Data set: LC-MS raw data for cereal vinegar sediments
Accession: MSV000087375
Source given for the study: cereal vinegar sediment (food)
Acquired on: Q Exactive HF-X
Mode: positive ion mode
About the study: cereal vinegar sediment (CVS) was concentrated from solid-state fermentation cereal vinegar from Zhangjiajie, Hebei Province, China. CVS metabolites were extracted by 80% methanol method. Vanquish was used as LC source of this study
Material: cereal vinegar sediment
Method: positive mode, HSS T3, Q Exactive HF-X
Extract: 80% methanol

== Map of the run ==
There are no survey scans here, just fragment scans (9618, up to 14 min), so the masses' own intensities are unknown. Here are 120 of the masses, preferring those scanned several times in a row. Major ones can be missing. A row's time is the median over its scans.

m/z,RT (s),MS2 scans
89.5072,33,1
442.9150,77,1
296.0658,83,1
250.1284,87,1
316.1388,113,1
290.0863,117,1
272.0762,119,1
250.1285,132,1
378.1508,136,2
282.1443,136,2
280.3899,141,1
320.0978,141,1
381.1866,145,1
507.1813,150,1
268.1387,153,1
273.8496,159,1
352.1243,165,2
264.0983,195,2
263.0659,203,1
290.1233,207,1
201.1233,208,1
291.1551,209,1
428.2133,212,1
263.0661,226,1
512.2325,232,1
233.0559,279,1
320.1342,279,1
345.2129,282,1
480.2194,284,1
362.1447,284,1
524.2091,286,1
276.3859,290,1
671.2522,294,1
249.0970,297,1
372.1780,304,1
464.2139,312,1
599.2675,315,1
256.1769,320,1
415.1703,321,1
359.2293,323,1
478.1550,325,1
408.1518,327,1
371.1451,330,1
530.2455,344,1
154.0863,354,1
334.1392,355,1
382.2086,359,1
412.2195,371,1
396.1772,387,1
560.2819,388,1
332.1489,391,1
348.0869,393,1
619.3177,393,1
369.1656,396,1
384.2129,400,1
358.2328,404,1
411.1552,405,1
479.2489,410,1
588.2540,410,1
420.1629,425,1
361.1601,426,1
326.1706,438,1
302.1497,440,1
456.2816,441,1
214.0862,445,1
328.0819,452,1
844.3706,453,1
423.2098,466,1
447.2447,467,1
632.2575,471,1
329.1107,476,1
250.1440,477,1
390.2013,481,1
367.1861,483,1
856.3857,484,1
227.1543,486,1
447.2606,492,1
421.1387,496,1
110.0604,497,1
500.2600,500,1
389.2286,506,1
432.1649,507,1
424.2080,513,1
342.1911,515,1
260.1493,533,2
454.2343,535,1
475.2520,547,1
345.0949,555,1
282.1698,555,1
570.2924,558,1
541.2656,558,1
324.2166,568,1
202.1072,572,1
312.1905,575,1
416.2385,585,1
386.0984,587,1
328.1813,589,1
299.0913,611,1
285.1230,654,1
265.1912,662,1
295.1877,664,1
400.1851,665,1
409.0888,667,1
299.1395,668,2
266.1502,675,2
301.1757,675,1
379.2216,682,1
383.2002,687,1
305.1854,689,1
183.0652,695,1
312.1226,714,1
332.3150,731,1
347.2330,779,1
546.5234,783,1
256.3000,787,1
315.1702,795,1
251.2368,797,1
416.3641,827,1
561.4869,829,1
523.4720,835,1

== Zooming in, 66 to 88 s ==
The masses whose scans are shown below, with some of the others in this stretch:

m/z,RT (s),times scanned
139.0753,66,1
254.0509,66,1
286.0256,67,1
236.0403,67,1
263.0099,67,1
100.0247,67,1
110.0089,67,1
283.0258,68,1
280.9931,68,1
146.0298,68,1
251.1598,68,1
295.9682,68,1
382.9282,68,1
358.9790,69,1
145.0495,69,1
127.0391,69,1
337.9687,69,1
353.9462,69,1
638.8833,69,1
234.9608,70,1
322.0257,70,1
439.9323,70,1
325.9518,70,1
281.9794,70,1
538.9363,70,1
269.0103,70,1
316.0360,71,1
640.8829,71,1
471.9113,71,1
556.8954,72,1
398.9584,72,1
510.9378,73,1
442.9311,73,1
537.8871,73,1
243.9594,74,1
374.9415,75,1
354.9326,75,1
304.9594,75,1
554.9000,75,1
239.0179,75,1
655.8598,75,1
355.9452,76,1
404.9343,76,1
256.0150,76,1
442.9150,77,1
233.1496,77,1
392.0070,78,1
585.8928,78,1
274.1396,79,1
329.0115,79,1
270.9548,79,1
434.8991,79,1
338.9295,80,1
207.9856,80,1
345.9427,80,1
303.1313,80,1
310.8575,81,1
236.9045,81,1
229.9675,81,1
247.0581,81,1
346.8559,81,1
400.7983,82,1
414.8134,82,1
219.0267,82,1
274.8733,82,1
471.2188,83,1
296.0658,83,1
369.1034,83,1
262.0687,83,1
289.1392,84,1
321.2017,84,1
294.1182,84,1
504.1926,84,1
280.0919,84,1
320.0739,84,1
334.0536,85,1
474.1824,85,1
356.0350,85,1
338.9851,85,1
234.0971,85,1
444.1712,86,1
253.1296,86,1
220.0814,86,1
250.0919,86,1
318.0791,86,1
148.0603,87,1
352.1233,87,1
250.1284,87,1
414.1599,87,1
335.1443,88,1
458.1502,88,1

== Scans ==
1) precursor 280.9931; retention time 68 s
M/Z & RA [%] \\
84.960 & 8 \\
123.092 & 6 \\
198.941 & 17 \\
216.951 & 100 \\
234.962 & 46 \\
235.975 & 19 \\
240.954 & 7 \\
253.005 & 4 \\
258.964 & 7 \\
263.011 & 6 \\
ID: Reads as inorganic or metal-containing ion.

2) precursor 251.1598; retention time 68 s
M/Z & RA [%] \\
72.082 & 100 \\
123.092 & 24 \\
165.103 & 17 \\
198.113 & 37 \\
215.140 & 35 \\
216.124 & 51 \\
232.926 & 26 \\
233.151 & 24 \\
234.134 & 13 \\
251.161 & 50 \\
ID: Likely formula C10H22N2O5 ([M+H]+, ion C10H23N2O5+). Class: Organooxygen compounds.
Annotated peaks: 72.082 = C4H10N+; 123.092 = C7H11N2+; 165.103 = C9H13N2O+; 198.113 = C10H16NO3+; 215.140 = C10H19N2O3+; 216.124 = C10H18NO4+; 233.151 = C10H21N2O4+; 234.134 = C10H20NO5+; 251.161 = C10H23N2O5+ precursor

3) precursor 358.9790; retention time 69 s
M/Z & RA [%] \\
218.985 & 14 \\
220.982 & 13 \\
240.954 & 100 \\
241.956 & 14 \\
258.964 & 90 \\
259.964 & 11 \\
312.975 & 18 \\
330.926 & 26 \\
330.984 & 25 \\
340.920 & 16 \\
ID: Reads as inorganic or metal-containing ion.

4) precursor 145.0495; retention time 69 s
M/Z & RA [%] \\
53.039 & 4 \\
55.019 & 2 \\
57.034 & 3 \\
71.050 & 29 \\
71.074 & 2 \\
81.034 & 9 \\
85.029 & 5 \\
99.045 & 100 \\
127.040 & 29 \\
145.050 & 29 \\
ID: The ion is C6H9O4+.
Annotated peaks: 53.039 = C4H5+; 71.050 = C4H7O+; 81.034 = C5H5O+; 85.029 = C4H5O2+; 99.045 = C5H7O2+; 127.040 = C6H7O3+; 145.050 = C6H9O4+ precursor

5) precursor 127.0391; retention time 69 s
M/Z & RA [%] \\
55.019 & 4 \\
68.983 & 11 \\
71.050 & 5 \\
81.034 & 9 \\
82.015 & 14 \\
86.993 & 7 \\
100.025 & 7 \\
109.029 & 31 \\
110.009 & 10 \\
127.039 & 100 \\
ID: The ion is C6H7O3+.
Annotated peaks: 55.019 = C3H3O+; 71.050 = C4H7O+; 81.034 = C5H5O+; 109.029 = C6H5O2+; 127.039 = C6H7O3+ precursor

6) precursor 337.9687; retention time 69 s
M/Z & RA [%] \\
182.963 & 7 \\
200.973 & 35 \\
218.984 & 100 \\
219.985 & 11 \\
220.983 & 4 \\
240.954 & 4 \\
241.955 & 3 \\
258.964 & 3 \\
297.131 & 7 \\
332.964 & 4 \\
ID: Reads as inorganic or metal-containing ion.

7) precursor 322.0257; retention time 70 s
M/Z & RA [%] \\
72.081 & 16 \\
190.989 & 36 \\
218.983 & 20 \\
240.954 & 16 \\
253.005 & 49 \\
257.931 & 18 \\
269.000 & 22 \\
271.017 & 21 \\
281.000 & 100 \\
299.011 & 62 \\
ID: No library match. No formula scored well. Fragments with one fitting formula: 72.081 C4H10N+.

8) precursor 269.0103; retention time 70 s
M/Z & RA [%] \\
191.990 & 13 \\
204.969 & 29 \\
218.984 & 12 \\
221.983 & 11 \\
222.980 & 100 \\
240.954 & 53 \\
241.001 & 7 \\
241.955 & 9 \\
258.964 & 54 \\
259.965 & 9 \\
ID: Reads as inorganic or metal-containing ion.

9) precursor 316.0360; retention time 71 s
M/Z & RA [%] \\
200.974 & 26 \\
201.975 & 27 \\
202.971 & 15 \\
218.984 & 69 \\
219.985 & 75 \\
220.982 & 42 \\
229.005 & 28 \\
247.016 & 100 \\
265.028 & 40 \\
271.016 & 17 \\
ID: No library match. No formula scored well. Neutral losses: CH3NO to 271.016.

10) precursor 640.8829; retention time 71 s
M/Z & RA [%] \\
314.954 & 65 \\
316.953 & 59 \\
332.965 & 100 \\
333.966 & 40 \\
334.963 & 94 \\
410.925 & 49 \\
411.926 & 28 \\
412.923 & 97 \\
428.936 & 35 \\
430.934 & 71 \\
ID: Reads as inorganic or metal-containing ion.

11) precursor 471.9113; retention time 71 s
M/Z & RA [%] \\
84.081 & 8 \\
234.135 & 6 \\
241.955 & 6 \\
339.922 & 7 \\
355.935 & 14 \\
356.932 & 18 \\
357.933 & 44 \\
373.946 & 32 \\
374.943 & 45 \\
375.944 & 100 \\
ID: Reads as inorganic or metal-containing ion.

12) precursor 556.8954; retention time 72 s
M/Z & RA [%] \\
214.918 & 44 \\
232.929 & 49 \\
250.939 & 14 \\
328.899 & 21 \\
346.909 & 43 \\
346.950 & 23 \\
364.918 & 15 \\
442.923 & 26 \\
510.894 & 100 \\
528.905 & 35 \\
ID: Reads as inorganic or metal-containing ion.

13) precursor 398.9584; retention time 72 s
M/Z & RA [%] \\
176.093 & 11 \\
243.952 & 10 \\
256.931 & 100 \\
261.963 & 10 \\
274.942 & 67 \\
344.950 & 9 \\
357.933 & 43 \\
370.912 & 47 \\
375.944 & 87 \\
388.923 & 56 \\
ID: Reads as inorganic or metal-containing ion.

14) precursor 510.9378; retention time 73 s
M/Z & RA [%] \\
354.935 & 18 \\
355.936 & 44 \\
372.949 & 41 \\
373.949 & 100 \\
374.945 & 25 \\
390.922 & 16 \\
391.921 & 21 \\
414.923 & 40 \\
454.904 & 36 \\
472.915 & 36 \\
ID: Reads as inorganic or metal-containing ion.

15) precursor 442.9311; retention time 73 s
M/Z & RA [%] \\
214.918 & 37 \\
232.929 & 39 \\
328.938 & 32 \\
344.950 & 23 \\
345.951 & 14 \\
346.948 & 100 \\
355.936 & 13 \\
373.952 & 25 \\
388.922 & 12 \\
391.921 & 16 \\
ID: Reads as inorganic or metal-containing ion.

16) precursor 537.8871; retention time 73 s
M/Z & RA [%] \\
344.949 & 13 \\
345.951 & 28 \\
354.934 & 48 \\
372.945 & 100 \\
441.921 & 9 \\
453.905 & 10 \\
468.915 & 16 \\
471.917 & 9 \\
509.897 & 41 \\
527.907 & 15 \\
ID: Reads as inorganic or metal-containing ion.

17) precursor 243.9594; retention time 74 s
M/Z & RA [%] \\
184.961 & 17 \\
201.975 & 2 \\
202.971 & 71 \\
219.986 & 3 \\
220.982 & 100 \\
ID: Reads as inorganic or metal-containing ion.

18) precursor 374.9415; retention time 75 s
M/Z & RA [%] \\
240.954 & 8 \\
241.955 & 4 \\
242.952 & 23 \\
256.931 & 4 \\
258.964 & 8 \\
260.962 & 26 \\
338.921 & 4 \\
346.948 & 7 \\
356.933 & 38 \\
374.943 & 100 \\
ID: Reads as inorganic or metal-containing ion.

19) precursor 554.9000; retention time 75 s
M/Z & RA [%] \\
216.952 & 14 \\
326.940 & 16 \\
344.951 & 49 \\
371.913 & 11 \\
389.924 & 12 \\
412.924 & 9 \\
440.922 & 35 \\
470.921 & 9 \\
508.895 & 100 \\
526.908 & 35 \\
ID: Reads as inorganic or metal-containing ion.

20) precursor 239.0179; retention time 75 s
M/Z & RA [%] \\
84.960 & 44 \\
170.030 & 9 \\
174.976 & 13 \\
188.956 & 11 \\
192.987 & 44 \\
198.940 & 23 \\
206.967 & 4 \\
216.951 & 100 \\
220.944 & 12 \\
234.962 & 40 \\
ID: Reads as inorganic or metal-containing ion.

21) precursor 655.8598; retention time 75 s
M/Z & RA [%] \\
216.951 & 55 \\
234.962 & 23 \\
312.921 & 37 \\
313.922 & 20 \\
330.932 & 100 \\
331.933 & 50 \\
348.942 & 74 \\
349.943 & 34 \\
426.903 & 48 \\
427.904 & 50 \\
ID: Reads as inorganic or metal-containing ion.

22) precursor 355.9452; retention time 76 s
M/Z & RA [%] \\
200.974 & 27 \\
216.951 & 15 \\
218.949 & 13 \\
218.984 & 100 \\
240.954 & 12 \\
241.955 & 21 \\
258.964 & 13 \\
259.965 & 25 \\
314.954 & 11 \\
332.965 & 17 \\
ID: Reads as inorganic or metal-containing ion.

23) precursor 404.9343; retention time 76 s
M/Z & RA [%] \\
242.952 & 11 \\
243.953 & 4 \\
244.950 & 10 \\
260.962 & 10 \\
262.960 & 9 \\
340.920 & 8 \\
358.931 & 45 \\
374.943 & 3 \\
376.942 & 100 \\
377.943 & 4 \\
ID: Reads as inorganic or metal-containing ion.

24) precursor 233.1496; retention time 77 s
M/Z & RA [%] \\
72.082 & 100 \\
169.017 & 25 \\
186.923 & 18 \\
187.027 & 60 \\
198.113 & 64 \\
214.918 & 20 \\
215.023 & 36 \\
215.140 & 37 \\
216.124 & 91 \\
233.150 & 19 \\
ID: The ion is C10H21N2O4+.
Annotated peaks: 72.082 = C4H10N+; 198.113 = C10H16NO3+; 215.140 = C10H19N2O3+; 216.124 = C10H18NO4+; 233.150 = C10H21N2O4+ precursor

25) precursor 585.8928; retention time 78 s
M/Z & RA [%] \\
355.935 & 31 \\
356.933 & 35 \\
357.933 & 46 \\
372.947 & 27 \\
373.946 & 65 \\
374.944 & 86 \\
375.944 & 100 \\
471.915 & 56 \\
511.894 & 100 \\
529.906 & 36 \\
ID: Reads as inorganic or metal-containing ion.

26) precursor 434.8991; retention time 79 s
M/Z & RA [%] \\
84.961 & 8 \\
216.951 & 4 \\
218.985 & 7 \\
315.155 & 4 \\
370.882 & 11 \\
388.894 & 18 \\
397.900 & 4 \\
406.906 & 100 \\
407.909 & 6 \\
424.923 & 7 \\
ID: Reads as inorganic or metal-containing ion.

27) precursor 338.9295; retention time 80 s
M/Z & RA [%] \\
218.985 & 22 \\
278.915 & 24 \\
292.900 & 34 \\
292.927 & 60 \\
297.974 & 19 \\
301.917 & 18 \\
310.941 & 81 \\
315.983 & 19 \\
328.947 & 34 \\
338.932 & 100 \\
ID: Reads as inorganic or metal-containing ion.

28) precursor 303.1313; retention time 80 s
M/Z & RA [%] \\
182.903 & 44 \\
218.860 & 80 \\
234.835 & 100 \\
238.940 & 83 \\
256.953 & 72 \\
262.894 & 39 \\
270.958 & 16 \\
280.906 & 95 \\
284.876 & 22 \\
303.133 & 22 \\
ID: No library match. No formula scored well.

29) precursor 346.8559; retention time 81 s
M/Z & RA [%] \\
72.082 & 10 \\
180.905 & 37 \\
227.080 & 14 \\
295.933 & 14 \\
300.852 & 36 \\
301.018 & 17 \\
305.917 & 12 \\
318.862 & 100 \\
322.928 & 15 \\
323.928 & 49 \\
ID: Reads as inorganic or metal-containing ion.

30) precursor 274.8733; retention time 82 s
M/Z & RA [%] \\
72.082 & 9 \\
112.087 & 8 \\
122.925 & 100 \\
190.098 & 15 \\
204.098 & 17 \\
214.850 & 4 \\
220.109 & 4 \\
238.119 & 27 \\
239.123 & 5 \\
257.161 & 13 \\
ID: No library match. No formula scored well. Fragments with one fitting formula: 72.082 C4H10N+.

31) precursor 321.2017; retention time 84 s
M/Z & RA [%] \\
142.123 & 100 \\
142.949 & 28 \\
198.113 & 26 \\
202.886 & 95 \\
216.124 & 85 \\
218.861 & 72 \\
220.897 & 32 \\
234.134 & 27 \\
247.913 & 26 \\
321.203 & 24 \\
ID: Likely formula C14H28N2O6 ([M+H]+, ion C14H29N2O6+).

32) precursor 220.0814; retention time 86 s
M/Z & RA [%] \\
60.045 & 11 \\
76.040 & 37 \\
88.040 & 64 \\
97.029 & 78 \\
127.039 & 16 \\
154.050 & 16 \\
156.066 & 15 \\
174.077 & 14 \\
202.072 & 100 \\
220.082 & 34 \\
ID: The ion is C8H14NO6+. Class: Carboxylic acids and derivatives.
Annotated peaks: 60.045 = C2H6NO+; 76.040 = C2H6NO2+; 88.040 = C3H6NO2+; 97.029 = C5H5O2+; 127.039 = C6H7O3+; 154.050 = C7H8NO3+; 156.066 = C7H10NO3+; 174.077 = C7H12NO4+; 202.072 = C8H12NO5+; 220.082 = C8H14NO6+ precursor

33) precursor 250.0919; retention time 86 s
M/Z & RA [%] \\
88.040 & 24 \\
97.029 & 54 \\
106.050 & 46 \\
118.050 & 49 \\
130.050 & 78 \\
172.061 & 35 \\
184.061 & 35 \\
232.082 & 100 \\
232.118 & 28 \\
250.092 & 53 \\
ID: The ion is C9H16NO7+.
Annotated peaks: 88.040 = C3H6NO2+; 97.029 = C5H5O2+; 106.050 = C3H8NO3+; 118.050 = C4H8NO3+; 130.050 = C5H8NO3+; 172.061 = C7H10NO4+; 184.061 = C8H10NO4+; 232.082 = C9H14NO6+; 250.092 = C9H16NO7+ precursor
Possible structures for C9H17NO8 [M+H-H2O]+ (probability): N-(1-Deoxy-1-fructosyl)serine, O=C(O)C(CO)NCC1(O)OC(CO)C(O)C1O: 0.06; O=C(O)C(CO)NCC(=O)C(O)C(O)C(O)CO: 0.05; O=C(O)C(CO)NCC1(O)OCC(O)C(O)C1O: 0.05; O=CC(NC(CO)C(=O)O)C(O)C(O)C(O)CO (in silico): 0.03; none of these: 0.81

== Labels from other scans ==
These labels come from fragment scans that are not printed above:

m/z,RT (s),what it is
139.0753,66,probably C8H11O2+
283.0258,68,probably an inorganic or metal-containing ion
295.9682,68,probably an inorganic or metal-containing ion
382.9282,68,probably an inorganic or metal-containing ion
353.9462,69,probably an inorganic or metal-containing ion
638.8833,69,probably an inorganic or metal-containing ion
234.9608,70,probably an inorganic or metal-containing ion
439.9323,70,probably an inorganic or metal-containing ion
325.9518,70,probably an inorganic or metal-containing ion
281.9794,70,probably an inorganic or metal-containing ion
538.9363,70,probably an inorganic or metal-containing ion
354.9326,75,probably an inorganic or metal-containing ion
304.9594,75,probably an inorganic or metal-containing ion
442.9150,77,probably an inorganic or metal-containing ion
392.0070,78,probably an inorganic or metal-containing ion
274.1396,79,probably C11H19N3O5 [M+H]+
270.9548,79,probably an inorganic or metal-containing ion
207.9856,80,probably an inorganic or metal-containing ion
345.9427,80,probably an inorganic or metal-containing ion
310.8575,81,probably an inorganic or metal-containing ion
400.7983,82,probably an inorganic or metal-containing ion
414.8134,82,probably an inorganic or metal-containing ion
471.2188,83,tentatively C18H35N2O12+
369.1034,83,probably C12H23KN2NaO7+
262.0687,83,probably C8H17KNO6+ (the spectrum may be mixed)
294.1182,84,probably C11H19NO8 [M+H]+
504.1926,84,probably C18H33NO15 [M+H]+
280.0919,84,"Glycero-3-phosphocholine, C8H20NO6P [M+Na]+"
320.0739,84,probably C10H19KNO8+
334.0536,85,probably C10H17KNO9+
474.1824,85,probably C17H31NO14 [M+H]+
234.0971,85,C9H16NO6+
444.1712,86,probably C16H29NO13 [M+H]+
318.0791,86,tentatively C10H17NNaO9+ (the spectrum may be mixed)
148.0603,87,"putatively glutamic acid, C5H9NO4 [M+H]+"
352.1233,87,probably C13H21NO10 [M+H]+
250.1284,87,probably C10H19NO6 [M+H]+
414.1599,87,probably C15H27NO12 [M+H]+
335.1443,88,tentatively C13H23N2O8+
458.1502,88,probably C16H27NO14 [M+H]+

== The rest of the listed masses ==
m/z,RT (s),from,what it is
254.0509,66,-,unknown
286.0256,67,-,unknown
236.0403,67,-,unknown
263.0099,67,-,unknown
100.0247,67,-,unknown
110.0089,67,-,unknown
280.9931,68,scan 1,probably an inorganic or metal-containing ion
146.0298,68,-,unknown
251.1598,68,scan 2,probably C10H22N2O5 [M+H]+
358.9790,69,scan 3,probably an inorganic or metal-containing ion
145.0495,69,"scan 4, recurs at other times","C6H9O4+ (perhaps background, or a peak's tail)"
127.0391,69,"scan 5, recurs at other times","C6H7O3+ (perhaps background, or a peak's tail)"
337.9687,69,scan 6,probably an inorganic or metal-containing ion
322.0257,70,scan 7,unknown
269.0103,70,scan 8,probably an inorganic or metal-containing ion
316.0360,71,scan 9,unknown
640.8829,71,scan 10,probably an inorganic or metal-containing ion
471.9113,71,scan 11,probably an inorganic or metal-containing ion
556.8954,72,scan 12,probably an inorganic or metal-containing ion
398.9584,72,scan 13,probably an inorganic or metal-containing ion
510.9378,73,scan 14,probably an inorganic or metal-containing ion
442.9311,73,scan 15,probably an inorganic or metal-containing ion
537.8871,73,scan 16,probably an inorganic or metal-containing ion
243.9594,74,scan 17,probably an inorganic or metal-containing ion
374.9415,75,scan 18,probably an inorganic or metal-containing ion
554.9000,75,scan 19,probably an inorganic or metal-containing ion
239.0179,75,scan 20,probably an inorganic or metal-containing ion
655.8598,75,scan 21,probably an inorganic or metal-containing ion
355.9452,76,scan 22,probably an inorganic or metal-containing ion
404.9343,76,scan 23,probably an inorganic or metal-containing ion
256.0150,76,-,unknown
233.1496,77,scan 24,C10H21N2O4+
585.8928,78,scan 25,probably an inorganic or metal-containing ion
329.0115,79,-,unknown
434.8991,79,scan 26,probably an inorganic or metal-containing ion
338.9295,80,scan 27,probably an inorganic or metal-containing ion
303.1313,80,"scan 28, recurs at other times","unknown (perhaps background, or a peak's tail)"
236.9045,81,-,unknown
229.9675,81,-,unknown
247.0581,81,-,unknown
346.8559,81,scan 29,probably an inorganic or metal-containing ion
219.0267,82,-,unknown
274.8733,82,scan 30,unknown
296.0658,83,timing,probably [M+K]+ of the molecule that gives 280.0919 (Glycero-3-phosphocholine)
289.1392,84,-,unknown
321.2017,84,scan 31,probably C14H28N2O6 [M+H]+
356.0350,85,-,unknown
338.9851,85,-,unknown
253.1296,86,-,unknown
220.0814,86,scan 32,C8H14NO6+
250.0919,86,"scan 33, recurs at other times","C9H16NO7+ (perhaps background, or a peak's tail)"

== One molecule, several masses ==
- At 84 s, 2 masses probably come from one molecule, Glycero-3-phosphocholine (C8H20NO6P): 280.0919 [M+Na]+ and 296.0658 [M+K]+.